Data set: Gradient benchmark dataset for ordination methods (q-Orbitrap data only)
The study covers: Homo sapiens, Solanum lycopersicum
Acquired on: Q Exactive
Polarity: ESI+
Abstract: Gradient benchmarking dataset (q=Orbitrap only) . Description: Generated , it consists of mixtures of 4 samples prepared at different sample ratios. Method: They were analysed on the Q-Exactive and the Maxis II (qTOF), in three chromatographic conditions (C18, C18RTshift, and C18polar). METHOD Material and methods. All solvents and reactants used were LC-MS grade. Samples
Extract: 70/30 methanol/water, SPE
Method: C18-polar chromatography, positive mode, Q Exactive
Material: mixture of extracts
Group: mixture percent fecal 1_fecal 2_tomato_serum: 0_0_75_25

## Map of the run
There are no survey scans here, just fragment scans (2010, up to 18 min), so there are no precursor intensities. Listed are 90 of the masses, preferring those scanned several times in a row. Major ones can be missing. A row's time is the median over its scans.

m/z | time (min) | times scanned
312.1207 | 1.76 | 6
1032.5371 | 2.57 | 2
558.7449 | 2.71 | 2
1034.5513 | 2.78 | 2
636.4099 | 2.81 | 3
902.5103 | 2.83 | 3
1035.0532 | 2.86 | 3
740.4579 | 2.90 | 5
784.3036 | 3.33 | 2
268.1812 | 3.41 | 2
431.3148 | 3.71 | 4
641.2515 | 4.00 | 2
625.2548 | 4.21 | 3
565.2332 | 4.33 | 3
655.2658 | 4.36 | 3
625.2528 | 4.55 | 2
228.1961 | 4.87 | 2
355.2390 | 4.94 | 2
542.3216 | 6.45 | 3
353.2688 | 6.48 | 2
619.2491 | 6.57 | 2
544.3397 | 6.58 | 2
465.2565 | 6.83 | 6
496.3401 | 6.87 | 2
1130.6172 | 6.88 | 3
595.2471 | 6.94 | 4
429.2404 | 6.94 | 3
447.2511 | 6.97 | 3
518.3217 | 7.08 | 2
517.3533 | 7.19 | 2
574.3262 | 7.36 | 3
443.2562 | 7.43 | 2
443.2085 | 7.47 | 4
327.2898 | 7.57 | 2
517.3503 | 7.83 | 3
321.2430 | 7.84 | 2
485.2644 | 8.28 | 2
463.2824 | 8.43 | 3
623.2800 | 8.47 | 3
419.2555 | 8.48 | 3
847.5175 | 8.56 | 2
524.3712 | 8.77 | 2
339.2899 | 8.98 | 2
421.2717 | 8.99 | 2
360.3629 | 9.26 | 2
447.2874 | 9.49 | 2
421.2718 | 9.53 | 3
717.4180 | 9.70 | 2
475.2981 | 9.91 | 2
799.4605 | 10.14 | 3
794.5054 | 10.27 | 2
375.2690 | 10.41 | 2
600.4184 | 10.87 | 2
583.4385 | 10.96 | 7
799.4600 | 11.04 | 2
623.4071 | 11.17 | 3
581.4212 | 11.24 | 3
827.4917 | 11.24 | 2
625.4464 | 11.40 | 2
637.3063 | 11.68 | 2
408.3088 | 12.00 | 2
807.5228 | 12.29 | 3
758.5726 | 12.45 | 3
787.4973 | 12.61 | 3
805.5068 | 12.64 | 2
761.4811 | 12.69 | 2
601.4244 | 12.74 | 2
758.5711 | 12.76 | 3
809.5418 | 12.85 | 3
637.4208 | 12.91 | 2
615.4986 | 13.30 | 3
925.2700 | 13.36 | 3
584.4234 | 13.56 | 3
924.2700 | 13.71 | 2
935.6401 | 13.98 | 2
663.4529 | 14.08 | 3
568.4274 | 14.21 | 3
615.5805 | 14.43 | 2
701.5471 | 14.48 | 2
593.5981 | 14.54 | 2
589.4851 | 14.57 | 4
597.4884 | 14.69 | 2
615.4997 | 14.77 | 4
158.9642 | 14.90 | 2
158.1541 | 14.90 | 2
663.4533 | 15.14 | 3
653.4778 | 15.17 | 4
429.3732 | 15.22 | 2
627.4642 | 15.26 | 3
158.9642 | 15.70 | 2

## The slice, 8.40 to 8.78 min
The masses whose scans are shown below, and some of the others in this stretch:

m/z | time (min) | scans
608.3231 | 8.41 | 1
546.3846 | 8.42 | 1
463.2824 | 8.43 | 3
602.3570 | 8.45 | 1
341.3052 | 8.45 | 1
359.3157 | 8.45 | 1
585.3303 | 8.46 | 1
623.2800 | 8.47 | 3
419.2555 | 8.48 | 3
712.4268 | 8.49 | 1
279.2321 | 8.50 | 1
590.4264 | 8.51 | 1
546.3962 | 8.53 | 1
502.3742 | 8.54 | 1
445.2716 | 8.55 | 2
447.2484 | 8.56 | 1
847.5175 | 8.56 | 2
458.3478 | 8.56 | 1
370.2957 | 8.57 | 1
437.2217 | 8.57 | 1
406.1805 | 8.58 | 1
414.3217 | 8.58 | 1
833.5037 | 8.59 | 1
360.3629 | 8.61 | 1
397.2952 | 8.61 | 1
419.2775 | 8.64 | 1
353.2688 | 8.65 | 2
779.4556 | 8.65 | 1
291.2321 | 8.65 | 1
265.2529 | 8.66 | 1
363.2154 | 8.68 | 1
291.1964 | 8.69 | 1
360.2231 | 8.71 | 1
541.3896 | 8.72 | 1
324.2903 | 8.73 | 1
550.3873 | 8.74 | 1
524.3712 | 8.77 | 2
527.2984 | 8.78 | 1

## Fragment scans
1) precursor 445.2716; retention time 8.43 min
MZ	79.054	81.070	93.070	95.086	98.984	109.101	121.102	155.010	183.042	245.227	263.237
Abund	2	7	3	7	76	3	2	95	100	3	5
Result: The ion is C23H42O6P+. This ion alone may not settle the call. Confidence 0.92.
Annotated peaks: 81.070 C6H9+ | 95.086 C7H11+ | 98.984 H4O4P+ | 155.010 C3H8O5P+ | 183.042 C5H12O5P+ | 263.237 C18H31O+

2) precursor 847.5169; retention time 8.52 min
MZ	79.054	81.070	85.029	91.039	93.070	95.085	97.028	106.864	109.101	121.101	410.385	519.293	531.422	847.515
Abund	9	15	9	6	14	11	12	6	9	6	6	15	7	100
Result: Tentative composition C45H76NaO13+. A better scan would help confirm this. Confidence 0.66.
Annotated peaks: 79.054 C6H7+ | 81.070 C6H9+ | 85.029 C4H5O2+ | 91.039 C3H7O3+ | 93.070 C7H9+ | 95.085 C7H11+ | 97.028 C5H5O2+ | 109.101 C8H13+ | 519.293 C27H44NaO8+ | 847.515 C45H76NaO13+ precursor

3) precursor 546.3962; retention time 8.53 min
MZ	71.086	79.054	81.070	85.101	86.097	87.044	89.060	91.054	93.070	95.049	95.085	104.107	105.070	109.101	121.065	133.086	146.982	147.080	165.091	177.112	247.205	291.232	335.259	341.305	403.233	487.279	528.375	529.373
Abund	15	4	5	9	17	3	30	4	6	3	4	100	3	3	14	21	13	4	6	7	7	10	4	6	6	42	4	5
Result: Fragments with one fitting formula: 165.091 C10H13O2+, 133.086 C6H13O3+, 121.065 C8H9O+, 104.107 C5H14NO+, 93.070 C7H9+, 89.060 C4H9O2+, 86.097 C5H12N+, 85.101 C6H13+, 81.070 C6H9+, 71.086 C5H11+. Formula: undetermined. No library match.

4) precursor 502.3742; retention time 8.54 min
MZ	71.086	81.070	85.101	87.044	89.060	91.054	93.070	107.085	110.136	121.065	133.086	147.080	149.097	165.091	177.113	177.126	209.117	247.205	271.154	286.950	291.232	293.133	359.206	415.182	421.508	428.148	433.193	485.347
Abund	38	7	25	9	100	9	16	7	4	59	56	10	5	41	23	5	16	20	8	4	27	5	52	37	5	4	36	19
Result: C27H52NO7+; most likely C27H48O7 as [M+NH4]+. No structure assigned. Confidence 0.96. Likely class: Benzene and substituted derivatives.
Chance of each structure for C27H48O7 [M+NH4]+: 0.21 CCCCCCC(C)(C)c1ccc(OCCOCCOCCOCCOCCOCCO)cc1 | 0.14 CCCCCCCCCc1ccc(OCCOCCOCCOCCOCCOCCO)cc1 | 0.65 something else
Annotated peaks: 71.086 C5H11+ | 81.070 C6H9+ | 85.101 C6H13+ | 87.044 C4H7O2+ | 91.054 C7H7+ | 93.070 C7H9+ | 107.085 C8H11+ | 121.065 C8H9O+ | 147.080 C10H11O+ | 149.097 C10H13O+ | 165.091 C10H13O2+ | 209.117 C12H17O3+ | 247.205 C17H27O+ | 271.154 C14H23O5+ | 359.206 C18H31O7+ | 485.347 C27H49O7+

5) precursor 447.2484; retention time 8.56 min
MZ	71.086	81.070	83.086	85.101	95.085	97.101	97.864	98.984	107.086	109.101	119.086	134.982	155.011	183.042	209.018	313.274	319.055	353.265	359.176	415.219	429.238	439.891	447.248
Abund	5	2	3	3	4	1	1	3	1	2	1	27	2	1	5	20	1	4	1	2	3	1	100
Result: Tentatively CCCCCCCCCCCCCCCC(=O)OCC(O)COP(=O)(O)OC or a related isomer (C20H41O7P, [M+Na]+). Confidence 0.52. Likely class: Glycerophospholipids.
Chance of each structure for C20H41O7P [M+Na]+: 0.36 CCCCCCCCCCCCCCCC(=O)OCC(O)COP(=O)(O)OC | 0.04 CCCCCCCCCCCCCCCC(=O)OC(CO)COP(=O)(O)OC (in silico) | 0.60 something else
Annotated peaks: 71.086 C5H11+ | 81.070 C6H9+ | 83.086 C6H11+ | 85.101 C6H13+ | 95.085 C7H11+ | 97.101 C7H13+ | 107.086 C8H11+ | 109.101 C8H13+ | 119.086 C9H11+ | 134.982 CH5NaO4P+ | 209.018 C4H11NaO6P+ | 313.274 C19H37O3+ | 429.238 C20H39NaO6P+ | 447.248 C20H41NaO7P+ precursor

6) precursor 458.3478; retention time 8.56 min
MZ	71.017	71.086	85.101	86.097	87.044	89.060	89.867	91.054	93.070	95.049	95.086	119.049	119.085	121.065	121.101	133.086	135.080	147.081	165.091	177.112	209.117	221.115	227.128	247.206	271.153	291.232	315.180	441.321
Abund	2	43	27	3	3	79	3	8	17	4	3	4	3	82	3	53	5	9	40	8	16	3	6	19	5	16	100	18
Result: C25H48NO6+; most likely C25H44O6 as [M+NH4]+. No structure assigned. Confidence 0.99. Likely class: Benzene and substituted derivatives.
Chance of each structure for C25H44O6 [M+NH4]+: 0.28 CCCCCCC(C)(C)c1ccc(OCCOCCOCCOCCOCCO)cc1 | 0.14 CCCCCCCCCc1ccc(OCCOCCOCCOCCOCCO)cc1 | 0.58 something else
Annotated peaks: 71.086 C5H11+ | 85.101 C6H13+ | 91.054 C7H7+ | 93.070 C7H9+ | 95.049 C6H7O+ | 119.049 C8H7O+ | 121.065 C8H9O+ | 135.080 C9H11O+ | 147.081 C10H11O+ | 165.091 C10H13O2+ | 209.117 C12H17O3+ | 227.128 C12H19O4+ | 247.206 C17H27O+ | 315.180 C16H27O6+ | 441.321 C25H45O6+

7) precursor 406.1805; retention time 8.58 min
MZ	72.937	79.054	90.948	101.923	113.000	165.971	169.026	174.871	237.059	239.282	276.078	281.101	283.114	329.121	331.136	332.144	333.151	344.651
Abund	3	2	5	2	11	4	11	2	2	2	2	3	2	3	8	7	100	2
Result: Formula candidates: C14H29N3NaO9+, score 0.08. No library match.

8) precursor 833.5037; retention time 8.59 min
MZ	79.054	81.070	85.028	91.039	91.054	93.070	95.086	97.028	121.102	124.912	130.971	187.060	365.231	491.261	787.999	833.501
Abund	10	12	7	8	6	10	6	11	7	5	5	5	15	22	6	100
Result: Fragments with one fitting formula: 97.028 C5H5O2+, 95.086 C7H11+, 93.070 C7H9+, 91.054 C7H7+, 91.039 C3H7O3+, 85.028 C4H5O2+, 81.070 C6H9+, 79.054 C6H7+. Formula: undetermined. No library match.

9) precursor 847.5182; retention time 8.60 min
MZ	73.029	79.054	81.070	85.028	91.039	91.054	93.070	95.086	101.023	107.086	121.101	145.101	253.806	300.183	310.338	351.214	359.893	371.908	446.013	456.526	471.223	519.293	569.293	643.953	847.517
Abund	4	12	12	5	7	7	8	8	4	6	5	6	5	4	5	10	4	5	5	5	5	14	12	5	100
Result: C45H76NaO13+; most likely C45H76O13 as [M+Na]+. No structure assigned. A better scan would help confirm this. Confidence 0.72.
Annotated peaks: 73.029 C3H5O2+ | 79.054 C6H7+ | 81.070 C6H9+ | 85.028 C4H5O2+ | 91.039 C3H7O3+ | 91.054 C7H7+ | 93.070 C7H9+ | 95.086 C7H11+ | 101.023 C4H5O3+ | 107.086 C8H11+ | 145.101 C11H13+ | 351.214 C18H32NaO5+ | 471.223 C23H35O10+ | 519.293 C27H44NaO8+ | 569.293 C27H46NaO11+ | 847.517 C45H76NaO13+ precursor

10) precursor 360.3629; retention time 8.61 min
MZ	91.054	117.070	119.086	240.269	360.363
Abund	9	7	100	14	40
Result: Tentatively (4-ethylphenyl)methyl-dimethyl-tetradecylazanium, CCCCCCCCCCCCCC[N+](C)(C)Cc1ccc(CC)cc1 or a related isomer (C25H46N, [M]+). Confidence 0.62. Likely class: Benzene and substituted derivatives.
Annotated peaks: 91.054 C7H7+ | 117.070 C9H9+ | 119.086 C9H11+ | 240.269 C16H34N+ | 360.363 C25H46N+ precursor

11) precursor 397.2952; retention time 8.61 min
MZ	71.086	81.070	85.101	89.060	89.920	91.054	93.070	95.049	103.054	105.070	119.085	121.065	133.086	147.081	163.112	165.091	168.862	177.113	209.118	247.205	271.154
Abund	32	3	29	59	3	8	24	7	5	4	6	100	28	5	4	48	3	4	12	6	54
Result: C23H41O5+; most likely C23H40O5 as [M+H]+. No structure assigned. Confidence 0.99.
Chance of each structure for C23H40O5 [M+H]+: 0.25 CCCCCCC(C)(C)c1ccc(OCCOCCOCCOCCO)cc1 | 0.19 nonoxynol 4, CCCCCCCCCc1ccc(OCCOCCOCCOCCO)cc1 | 0.56 something else
Annotated peaks: 71.086 C5H11+ | 85.101 C6H13+ | 91.054 C7H7+ | 93.070 C7H9+ | 95.049 C6H7O+ | 103.054 C8H7+ | 119.085 C9H11+ | 121.065 C8H9O+ | 147.081 C10H11O+ | 165.091 C10H13O2+ | 209.118 C12H17O3+ | 247.205 C17H27O+ | 271.154 C14H23O5+

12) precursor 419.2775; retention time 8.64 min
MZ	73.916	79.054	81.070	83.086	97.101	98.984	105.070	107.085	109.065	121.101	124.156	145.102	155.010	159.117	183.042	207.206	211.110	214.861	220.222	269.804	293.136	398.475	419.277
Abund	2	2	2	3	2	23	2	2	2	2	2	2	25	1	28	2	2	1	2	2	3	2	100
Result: Appears at about the same time as scan 11, and together they fit one molecule, C23H40O5, as [M+H]+ there and [M+Na]+ here. Tentatively nonoxynol 4, CCCCCCCCCc1ccc(OCCOCCOCCOCCO)cc1 or a related isomer (C23H40O5, [M+Na]+). This ion alone may not settle the call. Confidence 0.50.
Annotated peaks: 79.054 C6H7+ | 81.070 C6H9+ | 83.086 C6H11+ | 97.101 C7H13+ | 105.070 C8H9+ | 107.085 C8H11+ | 109.065 C7H9O+ | 145.102 C11H13+ | 159.117 C12H15+ | 293.136 C14H22NaO5+ | 419.277 C23H40NaO5+ precursor

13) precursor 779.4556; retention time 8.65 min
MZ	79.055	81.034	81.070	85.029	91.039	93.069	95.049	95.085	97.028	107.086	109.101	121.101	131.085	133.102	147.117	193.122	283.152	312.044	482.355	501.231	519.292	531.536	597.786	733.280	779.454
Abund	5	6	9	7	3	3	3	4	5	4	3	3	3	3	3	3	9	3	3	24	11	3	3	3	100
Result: Tentative composition C40H68NaO13+. Confidence 0.56.
Annotated peaks: 79.055 C6H7+ | 81.034 C5H5O+ | 81.070 C6H9+ | 85.029 C4H5O2+ | 91.039 C3H7O3+ | 93.069 C7H9+ | 95.049 C6H7O+ | 95.085 C7H11+ | 97.028 C5H5O2+ | 107.086 C8H11+ | 109.101 C8H13+ | 131.085 C10H11+ | 147.117 C11H15+ | 193.122 C12H17O2+ | 283.152 C13H24NaO5+ | 312.044 C11H13NaO9+• | 501.231 C22H38NaO11+ | 519.292 C27H44NaO8+ | 779.454 C40H68NaO13+ precursor

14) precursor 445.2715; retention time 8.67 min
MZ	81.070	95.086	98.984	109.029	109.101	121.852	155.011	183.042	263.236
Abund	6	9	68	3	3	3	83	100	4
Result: Formula candidates: C23H42O6P+, score 0.76; C28H38NaO3+, score 0.13; C25H42KO4+, score 0.10. If right, neutral C23H41O6P, [M+H]+. Under C23H42O6P+: fragments: 183.042 C5H12O5P+, 155.011 C3H8O5P+, 98.984 H4O4P+, 95.086 C7H11+, 81.070 C6H9+. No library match.

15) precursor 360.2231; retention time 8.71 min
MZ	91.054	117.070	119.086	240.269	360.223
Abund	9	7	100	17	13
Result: Fragments with one fitting formula: 119.086 C9H11+, 117.070 C9H9+, 91.054 C7H7+. Formula: undetermined. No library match.

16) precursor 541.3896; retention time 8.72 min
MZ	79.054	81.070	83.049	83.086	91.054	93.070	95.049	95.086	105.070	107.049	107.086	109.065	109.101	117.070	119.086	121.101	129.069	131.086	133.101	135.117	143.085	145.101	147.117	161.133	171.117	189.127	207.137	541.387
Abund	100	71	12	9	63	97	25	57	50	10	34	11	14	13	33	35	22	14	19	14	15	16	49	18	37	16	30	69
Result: The ion is C34H53O5+. Confidence 0.98.
Annotated peaks: 79.054 C6H7+ | 81.070 C6H9+ | 83.049 C5H7O+ | 83.086 C6H11+ | 91.054 C7H7+ | 93.070 C7H9+ | 95.049 C6H7O+ | 95.086 C7H11+ | 105.070 C8H9+ | 107.049 C7H7O+ | 107.086 C8H11+ | 109.065 C7H9O+ | 109.101 C8H13+ | 117.070 C9H9+ | 119.086 C9H11+ | 129.069 C10H9+ | 131.086 C10H11+ | 133.101 C10H13+ | 135.117 C10H15+ | 143.085 C11H11+ | 145.101 C11H13+ | 147.117 C11H15+ | 161.133 C12H17+ | 171.117 C13H15+ | 189.127 C13H17O+ | 207.137 C13H19O2+ | 541.387 C34H53O5+ precursor

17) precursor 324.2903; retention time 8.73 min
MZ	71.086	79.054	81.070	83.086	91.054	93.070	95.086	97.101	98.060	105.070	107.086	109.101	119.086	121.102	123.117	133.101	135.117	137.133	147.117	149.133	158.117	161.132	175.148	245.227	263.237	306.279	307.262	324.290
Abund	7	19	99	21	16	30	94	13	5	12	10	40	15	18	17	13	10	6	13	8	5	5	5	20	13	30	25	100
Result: C20H38NO2+; most likely C20H37NO2 as [M+H]+. No structure assigned. Confidence 0.97.
Annotated peaks: 71.086 C5H11+ | 79.054 C6H7+ | 81.070 C6H9+ | 83.086 C6H11+ | 91.054 C7H7+ | 93.070 C7H9+ | 95.086 C7H11+ | 97.101 C7H13+ | 98.060 C5H8NO+ | 105.070 C8H9+ | 107.086 C8H11+ | 109.101 C8H13+ | 119.086 C9H11+ | 123.117 C9H15+ | 133.101 C10H13+ | 135.117 C10H15+ | 137.133 C10H17+ | 147.117 C11H15+ | 149.133 C11H17+ | 158.117 C8H16NO2+ | 161.132 C12H17+ | 175.148 C13H19+ | 245.227 C18H29+ | 263.237 C18H31O+ | 306.279 C20H36NO+ | 307.262 C20H35O2+ | 324.290 C20H38NO2+ precursor

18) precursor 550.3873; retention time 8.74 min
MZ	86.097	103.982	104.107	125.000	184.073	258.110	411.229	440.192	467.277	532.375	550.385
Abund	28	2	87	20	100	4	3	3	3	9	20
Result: [M+H]+ of LPC 20:1, C28H56NO7P (rule-based lipid annotation).
Annotated peaks: 86.097 C5H12N+ | 104.107 C5H14NO+ | 125.000 C2H6O4P+ | 184.073 C5H15NO4P+ | 532.375 C28H55NO6P+ | 550.385 C28H57NO7P+ precursor

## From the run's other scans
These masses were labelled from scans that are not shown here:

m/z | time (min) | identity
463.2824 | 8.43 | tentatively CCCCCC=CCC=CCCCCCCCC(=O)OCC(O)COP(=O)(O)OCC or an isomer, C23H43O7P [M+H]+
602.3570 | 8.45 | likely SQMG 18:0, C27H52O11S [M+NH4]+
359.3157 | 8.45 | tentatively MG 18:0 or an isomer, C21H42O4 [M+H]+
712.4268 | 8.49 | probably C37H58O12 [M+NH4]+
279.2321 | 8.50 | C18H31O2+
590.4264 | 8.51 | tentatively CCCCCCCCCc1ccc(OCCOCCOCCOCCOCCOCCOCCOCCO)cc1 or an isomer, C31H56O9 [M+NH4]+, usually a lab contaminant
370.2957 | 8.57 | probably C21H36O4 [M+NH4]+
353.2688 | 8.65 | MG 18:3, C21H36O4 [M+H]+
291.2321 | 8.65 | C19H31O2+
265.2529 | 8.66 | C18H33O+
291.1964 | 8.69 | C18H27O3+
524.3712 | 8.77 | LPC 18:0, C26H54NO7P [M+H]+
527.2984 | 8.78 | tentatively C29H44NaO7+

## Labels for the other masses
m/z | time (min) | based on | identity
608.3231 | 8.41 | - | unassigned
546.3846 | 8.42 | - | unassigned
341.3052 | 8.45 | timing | probably [M+H-H2O]+ of the molecule that gives 359.3157 (tentatively MG 18:0 or an isomer)
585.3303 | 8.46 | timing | probably [M+H]+ of the molecule that gives 602.3570 (likely SQMG 18:0)
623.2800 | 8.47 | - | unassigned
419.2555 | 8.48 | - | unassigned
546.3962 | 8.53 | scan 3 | unassigned
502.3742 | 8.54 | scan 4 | probably C27H48O7 [M+NH4]+
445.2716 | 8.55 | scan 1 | probably C23H42O6P+
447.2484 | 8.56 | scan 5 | tentatively CCCCCCCCCCCCCCCC(=O)OCC(O)COP(=O)(O)OC or an isomer, C20H41O7P [M+Na]+
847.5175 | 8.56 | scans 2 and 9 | probably C45H76O13 [M+Na]+
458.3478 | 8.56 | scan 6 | probably C25H44O6 [M+NH4]+
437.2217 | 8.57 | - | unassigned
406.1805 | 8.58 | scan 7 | unassigned
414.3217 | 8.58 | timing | probably [M+NH4]+ of the molecule that gives 419.2775 (tentatively nonoxynol 4 or an isomer), usually a lab contaminant
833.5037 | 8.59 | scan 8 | unassigned
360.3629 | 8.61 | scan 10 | tentatively (4-ethylphenyl)methyl-dimethyl-tetradecylazanium or an isomer, C25H46N [M]+, usually a lab contaminant
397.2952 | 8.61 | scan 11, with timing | probably [M+H]+ of the molecule that gives 419.2775 (tentatively nonoxynol 4 or an isomer), usually a lab contaminant
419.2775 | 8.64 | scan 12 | tentatively nonoxynol 4 or an isomer, C23H40O5 [M+Na]+, usually a lab contaminant
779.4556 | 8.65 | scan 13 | tentatively C40H68NaO13+
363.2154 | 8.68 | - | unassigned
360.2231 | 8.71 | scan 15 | unassigned
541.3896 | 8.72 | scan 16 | C34H53O5+
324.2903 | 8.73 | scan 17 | probably C20H37NO2 [M+H]+
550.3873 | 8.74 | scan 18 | LPC 20:1, C28H56NO7P [M+H]+

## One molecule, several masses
- At 8.45 min, 2 masses probably come from one molecule, likely SQMG 18:0 (C27H52O11S): 602.3570 [M+NH4]+ and 585.3303 [M+H]+.
- At 8.45 min, 2 masses probably come from one molecule, tentatively MG 18:0 or an isomer (C21H42O4): 359.3157 [M+H]+ and 341.3052 [M+H-H2O]+.
- At 8.64 min, 3 masses probably come from one molecule, tentatively nonoxynol 4 or an isomer (C23H40O5), usually a lab contaminant: 419.2775 [M+Na]+, 397.2952 [M+H]+ and 414.3217 [M+NH4]+.